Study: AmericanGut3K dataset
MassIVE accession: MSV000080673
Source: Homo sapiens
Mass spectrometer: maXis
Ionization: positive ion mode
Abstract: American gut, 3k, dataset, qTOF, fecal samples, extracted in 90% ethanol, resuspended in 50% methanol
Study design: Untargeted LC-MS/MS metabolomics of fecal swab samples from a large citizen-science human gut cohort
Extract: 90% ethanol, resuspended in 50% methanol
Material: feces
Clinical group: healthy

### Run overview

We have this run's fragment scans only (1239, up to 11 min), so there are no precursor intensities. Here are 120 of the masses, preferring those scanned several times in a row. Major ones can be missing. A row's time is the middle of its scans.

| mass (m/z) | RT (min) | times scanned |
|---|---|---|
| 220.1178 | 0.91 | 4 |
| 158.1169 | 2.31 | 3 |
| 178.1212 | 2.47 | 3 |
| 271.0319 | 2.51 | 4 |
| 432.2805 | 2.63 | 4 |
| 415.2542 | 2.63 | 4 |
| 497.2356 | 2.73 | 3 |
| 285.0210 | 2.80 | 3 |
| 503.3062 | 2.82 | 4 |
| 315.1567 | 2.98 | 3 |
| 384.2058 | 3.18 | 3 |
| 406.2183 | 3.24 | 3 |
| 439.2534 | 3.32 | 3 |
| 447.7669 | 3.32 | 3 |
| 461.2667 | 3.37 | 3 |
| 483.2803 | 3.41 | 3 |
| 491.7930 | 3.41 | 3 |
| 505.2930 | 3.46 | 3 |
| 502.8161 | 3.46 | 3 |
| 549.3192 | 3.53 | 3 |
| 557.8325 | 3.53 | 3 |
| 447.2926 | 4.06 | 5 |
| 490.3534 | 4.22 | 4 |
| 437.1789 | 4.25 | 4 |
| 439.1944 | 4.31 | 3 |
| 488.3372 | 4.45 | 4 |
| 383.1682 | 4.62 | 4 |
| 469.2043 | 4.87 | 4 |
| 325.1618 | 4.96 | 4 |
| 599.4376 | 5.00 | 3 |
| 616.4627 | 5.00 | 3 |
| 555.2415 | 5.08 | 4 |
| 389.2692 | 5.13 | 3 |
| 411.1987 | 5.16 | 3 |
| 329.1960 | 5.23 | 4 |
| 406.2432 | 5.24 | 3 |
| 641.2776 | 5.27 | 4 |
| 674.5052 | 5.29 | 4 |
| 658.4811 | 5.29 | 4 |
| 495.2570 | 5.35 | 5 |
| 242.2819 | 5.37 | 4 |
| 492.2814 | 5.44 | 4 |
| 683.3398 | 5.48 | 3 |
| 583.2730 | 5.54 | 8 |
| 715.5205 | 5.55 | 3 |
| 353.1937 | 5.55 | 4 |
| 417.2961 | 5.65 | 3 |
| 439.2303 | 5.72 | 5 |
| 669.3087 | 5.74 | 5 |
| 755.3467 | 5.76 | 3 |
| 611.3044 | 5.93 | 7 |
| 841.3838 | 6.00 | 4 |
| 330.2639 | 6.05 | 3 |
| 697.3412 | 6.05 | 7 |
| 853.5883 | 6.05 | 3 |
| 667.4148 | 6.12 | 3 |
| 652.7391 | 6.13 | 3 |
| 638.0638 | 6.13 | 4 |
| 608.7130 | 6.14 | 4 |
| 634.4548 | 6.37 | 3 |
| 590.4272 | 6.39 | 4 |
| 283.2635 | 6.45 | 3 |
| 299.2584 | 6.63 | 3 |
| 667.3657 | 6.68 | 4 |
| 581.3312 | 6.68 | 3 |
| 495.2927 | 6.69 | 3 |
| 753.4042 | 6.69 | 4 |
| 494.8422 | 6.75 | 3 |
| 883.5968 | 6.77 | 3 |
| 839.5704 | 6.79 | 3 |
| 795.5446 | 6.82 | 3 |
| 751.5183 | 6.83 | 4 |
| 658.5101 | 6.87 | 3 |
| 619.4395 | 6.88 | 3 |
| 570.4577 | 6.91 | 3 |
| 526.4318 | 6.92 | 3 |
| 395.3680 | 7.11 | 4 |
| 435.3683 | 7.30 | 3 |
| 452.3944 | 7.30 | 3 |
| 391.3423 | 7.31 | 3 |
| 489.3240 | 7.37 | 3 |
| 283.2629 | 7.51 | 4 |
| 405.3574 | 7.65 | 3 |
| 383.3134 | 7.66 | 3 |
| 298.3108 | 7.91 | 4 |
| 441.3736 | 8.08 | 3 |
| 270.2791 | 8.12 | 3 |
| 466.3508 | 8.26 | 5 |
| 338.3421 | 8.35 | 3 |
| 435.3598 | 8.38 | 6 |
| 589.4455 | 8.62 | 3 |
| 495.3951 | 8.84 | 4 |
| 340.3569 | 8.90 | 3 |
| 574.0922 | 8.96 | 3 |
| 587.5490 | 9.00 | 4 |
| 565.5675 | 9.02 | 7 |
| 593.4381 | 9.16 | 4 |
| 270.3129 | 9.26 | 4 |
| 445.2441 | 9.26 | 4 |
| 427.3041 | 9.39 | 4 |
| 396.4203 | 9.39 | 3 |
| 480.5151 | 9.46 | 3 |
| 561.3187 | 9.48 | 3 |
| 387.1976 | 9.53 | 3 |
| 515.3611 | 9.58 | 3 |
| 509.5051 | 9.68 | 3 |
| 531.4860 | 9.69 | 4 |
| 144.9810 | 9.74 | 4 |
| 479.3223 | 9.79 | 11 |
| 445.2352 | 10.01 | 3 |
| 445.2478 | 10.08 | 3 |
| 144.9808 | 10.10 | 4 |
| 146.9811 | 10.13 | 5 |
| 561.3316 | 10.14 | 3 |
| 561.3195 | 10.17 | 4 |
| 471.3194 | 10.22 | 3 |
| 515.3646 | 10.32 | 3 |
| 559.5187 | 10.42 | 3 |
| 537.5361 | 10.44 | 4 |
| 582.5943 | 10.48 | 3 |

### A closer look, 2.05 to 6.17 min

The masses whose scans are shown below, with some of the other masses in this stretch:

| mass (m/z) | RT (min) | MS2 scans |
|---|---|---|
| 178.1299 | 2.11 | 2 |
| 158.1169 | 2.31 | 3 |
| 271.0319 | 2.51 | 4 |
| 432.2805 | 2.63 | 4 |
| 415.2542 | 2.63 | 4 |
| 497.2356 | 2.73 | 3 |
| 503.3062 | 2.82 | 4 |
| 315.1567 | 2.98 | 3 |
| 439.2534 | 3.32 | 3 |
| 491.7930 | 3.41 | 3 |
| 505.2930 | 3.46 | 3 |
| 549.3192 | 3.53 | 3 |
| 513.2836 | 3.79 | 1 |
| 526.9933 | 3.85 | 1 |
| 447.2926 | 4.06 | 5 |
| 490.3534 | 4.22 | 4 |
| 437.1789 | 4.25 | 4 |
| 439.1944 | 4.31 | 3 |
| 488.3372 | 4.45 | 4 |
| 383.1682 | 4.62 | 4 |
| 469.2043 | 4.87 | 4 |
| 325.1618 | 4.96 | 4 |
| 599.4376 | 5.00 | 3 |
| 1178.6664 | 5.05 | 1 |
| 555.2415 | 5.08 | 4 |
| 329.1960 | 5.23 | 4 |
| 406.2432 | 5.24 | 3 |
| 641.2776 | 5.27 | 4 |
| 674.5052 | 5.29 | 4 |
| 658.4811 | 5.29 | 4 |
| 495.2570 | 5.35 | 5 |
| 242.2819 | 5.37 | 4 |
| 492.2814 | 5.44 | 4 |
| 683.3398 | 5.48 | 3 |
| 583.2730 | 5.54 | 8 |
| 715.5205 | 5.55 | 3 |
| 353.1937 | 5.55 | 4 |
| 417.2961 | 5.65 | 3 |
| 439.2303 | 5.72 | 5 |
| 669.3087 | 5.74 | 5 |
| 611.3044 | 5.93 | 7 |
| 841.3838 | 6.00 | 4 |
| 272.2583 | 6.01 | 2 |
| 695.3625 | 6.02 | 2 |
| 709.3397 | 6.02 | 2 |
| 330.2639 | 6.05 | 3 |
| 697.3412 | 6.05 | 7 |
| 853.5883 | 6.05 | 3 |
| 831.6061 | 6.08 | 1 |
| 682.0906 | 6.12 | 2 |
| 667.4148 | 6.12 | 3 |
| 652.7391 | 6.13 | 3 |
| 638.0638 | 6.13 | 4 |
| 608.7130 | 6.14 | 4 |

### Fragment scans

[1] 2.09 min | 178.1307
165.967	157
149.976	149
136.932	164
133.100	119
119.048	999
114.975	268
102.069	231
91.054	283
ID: Not annotated.

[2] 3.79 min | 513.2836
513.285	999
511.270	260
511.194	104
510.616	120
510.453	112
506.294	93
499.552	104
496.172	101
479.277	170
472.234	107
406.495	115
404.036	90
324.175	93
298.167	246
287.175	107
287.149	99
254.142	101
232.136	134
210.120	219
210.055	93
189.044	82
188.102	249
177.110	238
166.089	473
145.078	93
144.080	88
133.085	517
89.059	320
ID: Ion formula probably C28H42NaO7+. This ion alone may not settle the call.

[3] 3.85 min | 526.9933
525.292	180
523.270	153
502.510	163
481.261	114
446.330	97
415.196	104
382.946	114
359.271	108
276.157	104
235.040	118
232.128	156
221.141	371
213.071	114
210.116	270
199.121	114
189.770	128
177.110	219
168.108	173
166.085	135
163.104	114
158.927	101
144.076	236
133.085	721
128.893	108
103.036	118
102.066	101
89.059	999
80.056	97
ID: By mass alone: 144.076 C5H10N3O2+, 89.059 C4H9O2+. Often a marker: 89.059 (polyethylene glycol unit); isomers are possible.

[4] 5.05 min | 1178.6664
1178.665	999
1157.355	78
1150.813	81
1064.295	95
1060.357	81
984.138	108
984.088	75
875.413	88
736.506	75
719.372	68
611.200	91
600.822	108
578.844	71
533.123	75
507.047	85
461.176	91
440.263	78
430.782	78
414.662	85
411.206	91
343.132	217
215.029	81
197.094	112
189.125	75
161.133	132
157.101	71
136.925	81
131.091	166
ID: By mass alone: 161.133 C12H17+, 157.101 C12H13+.

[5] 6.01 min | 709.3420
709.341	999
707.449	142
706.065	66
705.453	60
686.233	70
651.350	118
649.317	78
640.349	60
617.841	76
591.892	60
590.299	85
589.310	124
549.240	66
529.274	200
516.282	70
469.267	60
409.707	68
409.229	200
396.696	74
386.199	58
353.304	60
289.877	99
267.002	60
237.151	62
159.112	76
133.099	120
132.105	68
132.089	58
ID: Ion formula probably C34H54NaO14+. This scan alone may not settle the call.

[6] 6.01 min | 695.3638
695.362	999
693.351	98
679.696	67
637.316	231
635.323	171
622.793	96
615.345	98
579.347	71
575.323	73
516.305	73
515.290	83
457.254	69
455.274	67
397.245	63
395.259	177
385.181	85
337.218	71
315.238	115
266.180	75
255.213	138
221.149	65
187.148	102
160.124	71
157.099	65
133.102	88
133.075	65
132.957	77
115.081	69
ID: Ion formula probably C36H55O13+. This scan alone may not settle the call.

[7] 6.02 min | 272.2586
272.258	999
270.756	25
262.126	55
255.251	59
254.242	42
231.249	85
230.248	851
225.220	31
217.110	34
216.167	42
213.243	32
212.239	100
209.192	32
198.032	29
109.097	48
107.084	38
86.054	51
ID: The ion is C16H34NO2+. This scan alone may not settle the call. Estimated probability 0.98.
Candidates for C16H30O2 [M+NH4]+, with the chance of each:
  0.16 Dodecyl methacrylate, C=C(C)C(=O)OCCCCCCCCCCCC
  0.84 none of these
Assigned peaks:
  230.248 = C14H32NO+ (C2H2O lost)
  272.258 = precursor

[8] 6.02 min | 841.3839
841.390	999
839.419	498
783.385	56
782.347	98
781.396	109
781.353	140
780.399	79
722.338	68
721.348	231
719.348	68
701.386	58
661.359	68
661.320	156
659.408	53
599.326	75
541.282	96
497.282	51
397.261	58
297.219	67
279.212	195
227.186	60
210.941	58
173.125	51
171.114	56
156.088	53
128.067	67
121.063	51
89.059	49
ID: Ion formula probably C41H54N8NaO10+. This scan alone may not settle the call. Estimated probability 0.78.
Assigned peaks:
  121.063 = C6H10NaO+
  156.088 = C5H10N5O+
  227.186 = C11H23N4O+
  781.353 = C40H50N6NaO9+ (CH4N2O lost)
  783.385 = C41H51N8O8+
  841.390 = precursor

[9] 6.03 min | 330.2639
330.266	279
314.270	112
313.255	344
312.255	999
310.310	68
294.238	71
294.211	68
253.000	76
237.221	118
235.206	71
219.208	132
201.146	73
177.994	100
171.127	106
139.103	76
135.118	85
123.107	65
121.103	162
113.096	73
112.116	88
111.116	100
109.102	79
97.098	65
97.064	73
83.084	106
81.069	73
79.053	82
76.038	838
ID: Tentatively 3-hydroxyhexadecanoyl glycine, CCCCCCCCCCCCCC(O)CC(=O)NCC(=O)O or a related isomer (C18H35NO4, [M+H]+). This scan alone may not settle the call. Estimated probability 0.54.
Candidates for C18H35NO4 [M+H]+, with the chance of each:
  0.19 3-hydroxyhexadecanoyl glycine, CCCCCCCCCCCCCC(O)CC(=O)NCC(=O)O
  0.81 none of these
Assigned peaks:
  76.038 = C2H6NO2+
  81.069 = C6H9+
  97.064 = C6H9O+
  111.116 = C8H15+
  113.096 = C7H13O+
  135.118 = C10H15+
  235.206 = C16H27O+
  237.221 = C16H29O+ (C2H7NO3 lost)
  312.255 = C18H34NO3+ (H2O lost)
  330.266 = precursor

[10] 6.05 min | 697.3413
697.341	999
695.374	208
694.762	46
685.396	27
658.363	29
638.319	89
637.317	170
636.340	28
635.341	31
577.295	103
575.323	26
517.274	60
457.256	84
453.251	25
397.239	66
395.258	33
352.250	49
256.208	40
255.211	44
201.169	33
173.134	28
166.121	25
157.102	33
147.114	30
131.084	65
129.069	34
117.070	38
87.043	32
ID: Ion formula probably C33H54NaO14+. This scan alone may not settle the call. Estimated probability 0.81.
Assigned peaks:
  87.043 = C4H7O2+
  117.070 = C9H9+
  129.069 = C10H9+
  131.084 = C10H11+
  255.211 = C19H27+
  457.256 = C25H38NaO6+
  517.274 = C27H42NaO8+
  577.295 = C29H46NaO10+
  635.341 = C32H52NaO11+ (CH2O3 lost)
  637.317 = C31H50NaO12+ (C2H4O2 lost)
  697.341 = precursor

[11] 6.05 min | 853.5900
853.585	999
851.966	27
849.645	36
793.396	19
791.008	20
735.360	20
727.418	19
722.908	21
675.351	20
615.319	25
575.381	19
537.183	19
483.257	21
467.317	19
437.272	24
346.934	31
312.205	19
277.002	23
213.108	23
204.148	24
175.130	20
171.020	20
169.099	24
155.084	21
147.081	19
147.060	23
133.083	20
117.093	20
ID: Ion formula probably C42H86NaO15+. This ion alone may not settle the call.

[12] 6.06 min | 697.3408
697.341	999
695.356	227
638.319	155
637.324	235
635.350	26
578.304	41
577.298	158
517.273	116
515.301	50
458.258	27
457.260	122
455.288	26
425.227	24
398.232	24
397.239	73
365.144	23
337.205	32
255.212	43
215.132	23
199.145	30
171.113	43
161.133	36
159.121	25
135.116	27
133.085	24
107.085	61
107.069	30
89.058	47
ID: Ion formula probably C33H54NaO14+. This scan alone may not settle the call.

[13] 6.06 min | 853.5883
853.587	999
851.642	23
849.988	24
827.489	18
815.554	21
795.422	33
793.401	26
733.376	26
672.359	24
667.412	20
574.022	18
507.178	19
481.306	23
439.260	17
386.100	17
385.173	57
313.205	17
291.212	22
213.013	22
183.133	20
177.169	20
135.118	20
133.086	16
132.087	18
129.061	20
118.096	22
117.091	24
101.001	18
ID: Ion formula probably C42H86NaO15+. This ion alone may not settle the call.

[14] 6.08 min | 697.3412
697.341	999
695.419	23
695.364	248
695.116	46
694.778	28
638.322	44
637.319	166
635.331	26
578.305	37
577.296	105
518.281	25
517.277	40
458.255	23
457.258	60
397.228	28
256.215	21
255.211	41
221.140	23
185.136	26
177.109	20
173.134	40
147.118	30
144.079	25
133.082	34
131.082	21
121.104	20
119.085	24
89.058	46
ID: Ion formula probably C33H54NaO14+. This scan alone may not settle the call.

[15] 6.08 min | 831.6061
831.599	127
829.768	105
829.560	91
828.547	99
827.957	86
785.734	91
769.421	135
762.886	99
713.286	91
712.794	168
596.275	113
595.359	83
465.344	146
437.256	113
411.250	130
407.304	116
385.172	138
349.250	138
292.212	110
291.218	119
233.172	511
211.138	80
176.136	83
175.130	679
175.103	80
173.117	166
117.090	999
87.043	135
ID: Likely CC(O)COC(C)COC(C)COC(C)COC(C)COC(C)COC(C)COC(C)COC(C)COC(C)COC(C)COC(C)COC(C)COC(C)CO (C42H86O15, [M+H]+).

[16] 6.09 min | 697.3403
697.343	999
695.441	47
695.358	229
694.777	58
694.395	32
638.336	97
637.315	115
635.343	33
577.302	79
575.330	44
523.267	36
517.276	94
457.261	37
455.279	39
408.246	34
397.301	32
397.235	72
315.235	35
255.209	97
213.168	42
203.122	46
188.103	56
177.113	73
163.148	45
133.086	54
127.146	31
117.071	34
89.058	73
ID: Ion formula probably C33H54NaO14+. This scan alone may not settle the call.

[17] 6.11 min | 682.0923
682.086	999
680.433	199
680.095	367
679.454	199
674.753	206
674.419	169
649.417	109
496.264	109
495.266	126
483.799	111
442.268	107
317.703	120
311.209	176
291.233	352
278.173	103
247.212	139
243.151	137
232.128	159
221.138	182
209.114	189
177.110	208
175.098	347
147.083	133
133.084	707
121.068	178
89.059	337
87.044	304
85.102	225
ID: By mass alone: 89.059 C4H9O2+, 87.044 C4H7O2+, 85.102 C6H13+. Often a marker: 89.059 (polyethylene glycol unit); isomers are possible.

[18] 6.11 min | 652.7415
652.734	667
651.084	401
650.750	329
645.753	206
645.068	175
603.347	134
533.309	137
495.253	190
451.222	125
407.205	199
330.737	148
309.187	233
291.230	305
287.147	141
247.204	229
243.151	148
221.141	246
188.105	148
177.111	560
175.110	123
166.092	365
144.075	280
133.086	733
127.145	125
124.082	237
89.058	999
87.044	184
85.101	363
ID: By mass alone: 144.075 C5H10N3O2+, 133.086 C6H13O3+, 87.044 C4H7O2+, 85.101 C6H13+. Often a marker: 133.086 (polyethylene glycol unit); isomers are possible.

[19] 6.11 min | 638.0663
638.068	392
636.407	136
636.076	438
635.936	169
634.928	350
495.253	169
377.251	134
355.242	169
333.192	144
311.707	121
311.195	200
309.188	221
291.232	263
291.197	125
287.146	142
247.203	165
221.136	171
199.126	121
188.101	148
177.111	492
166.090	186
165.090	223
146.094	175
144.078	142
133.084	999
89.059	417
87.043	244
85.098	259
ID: By mass alone: 89.059 C4H9O2+, 87.043 C4H7O2+. Often a marker: 89.059 (polyethylene glycol unit); isomers are possible.

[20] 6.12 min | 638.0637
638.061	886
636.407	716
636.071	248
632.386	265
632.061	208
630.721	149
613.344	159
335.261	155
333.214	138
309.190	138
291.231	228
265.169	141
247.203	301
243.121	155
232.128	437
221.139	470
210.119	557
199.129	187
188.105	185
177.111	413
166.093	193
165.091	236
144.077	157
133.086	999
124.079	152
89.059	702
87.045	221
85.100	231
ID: By mass alone: 89.059 C4H9O2+, 87.045 C4H7O2+. Often a marker: 89.059 (polyethylene glycol unit); isomers are possible.

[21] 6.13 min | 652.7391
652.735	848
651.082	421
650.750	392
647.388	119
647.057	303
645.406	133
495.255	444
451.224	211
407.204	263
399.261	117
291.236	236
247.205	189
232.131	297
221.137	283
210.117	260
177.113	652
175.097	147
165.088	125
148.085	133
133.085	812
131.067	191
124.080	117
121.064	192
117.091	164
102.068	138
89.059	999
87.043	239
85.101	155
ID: By mass alone: 117.091 C6H13O2+, 89.059 C4H9O2+, 85.101 C6H13+. Often a marker: 89.059 (polyethylene glycol unit); isomers are possible.

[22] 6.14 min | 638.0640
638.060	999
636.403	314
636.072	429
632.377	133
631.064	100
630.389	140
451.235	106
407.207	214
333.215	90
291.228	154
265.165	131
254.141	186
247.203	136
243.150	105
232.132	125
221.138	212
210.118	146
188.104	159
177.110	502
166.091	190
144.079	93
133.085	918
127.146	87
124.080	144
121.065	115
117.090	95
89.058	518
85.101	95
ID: By mass alone: 121.065 C8H9O+, 85.101 C6H13+.

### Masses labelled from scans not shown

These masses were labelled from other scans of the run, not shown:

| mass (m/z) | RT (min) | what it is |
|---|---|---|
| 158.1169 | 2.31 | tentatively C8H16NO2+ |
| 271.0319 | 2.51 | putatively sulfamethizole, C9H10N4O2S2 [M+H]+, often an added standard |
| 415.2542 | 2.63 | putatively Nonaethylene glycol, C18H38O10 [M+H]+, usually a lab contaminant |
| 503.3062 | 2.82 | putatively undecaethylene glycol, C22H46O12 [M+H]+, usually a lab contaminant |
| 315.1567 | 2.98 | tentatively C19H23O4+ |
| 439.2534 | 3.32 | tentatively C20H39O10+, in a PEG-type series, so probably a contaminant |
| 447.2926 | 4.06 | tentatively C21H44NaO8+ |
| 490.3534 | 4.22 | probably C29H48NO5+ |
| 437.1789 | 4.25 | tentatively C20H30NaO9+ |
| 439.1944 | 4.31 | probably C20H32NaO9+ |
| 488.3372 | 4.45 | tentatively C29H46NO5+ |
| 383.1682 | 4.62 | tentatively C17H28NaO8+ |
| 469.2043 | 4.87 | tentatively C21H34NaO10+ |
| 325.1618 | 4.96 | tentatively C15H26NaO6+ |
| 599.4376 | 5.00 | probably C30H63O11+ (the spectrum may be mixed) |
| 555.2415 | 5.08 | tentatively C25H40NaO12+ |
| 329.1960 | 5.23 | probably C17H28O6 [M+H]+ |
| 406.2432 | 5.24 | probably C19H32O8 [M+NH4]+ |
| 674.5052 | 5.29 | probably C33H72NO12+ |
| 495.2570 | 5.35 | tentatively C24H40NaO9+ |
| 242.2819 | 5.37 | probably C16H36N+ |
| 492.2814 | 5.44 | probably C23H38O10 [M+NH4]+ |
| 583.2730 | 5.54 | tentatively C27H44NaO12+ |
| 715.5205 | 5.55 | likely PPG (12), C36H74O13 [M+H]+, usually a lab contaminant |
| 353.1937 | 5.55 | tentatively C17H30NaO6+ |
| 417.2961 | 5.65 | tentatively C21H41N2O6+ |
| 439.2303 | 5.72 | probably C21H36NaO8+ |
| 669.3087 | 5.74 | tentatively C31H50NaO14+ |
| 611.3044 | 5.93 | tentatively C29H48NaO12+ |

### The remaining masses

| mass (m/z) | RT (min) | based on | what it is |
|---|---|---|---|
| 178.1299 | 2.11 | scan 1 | not assigned |
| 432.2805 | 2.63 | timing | probably [M+NH4]+ of the molecule that gives 415.2542 (putatively Nonaethylene glycol), usually a lab contaminant |
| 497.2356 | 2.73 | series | likely a PEG-type polymer or detergent, one of a series with steps of C2H4O |
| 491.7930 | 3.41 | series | likely a PEG-type polymer or detergent, one of a series with steps of C2H4O |
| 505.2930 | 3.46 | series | likely a PEG-type polymer or detergent, one of a series with steps of C2H4O |
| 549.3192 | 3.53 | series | likely a PEG-type polymer or detergent, one of a series with steps of C2H4O |
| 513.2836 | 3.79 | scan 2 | tentatively C28H42NaO7+ |
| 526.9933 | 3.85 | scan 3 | not assigned |
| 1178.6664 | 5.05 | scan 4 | not assigned |
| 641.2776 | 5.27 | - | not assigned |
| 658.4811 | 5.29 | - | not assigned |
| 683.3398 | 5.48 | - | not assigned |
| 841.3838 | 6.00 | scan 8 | tentatively C41H54N8NaO10+ |
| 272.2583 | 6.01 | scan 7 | probably C16H34NO2+ |
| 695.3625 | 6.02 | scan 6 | tentatively C36H55O13+ |
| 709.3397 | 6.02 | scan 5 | tentatively C34H54NaO14+ |
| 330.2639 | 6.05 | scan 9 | tentatively 3-hydroxyhexadecanoyl glycine or an isomer, C18H35NO4 [M+H]+ |
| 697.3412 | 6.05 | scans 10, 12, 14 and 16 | tentatively C33H54NaO14+ |
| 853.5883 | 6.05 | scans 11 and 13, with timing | probably [M+Na]+ of the molecule that gives 831.6061 (C42H86O15), usually a lab contaminant |
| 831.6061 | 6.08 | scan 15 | likely CC(O)COC(C)COC(C)COC(C)COC(C)COC(C)COC(C)COC(C)COC(C)COC(C)COC(C)COC(C)COC(C)COC(C)CO, C42H86O15 [M+H]+, usually a lab contaminant |
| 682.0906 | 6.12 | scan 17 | not assigned |
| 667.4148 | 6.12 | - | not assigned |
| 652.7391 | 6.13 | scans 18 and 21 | not assigned |
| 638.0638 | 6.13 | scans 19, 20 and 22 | not assigned |
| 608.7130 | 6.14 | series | likely a PEG-type polymer or detergent, one of a series with steps of C2H4O |

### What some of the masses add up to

- At 2.63 min, 2 masses probably come from one molecule, putatively Nonaethylene glycol (C18H38O10), usually a lab contaminant: 415.2542 [M+H]+ and 432.2805 [M+NH4]+.
- At 6.08 min, 2 masses probably come from one molecule, likely CC(O)COC(C)COC(C)COC(C)COC(C)COC(C)COC(C)COC(C)COC(C)COC(C)COC(C)COC(C)COC(C)COC(C)CO (C42H86O15), usually a lab contaminant: 831.6061 [M+H]+ and 853.5883 [M+Na]+.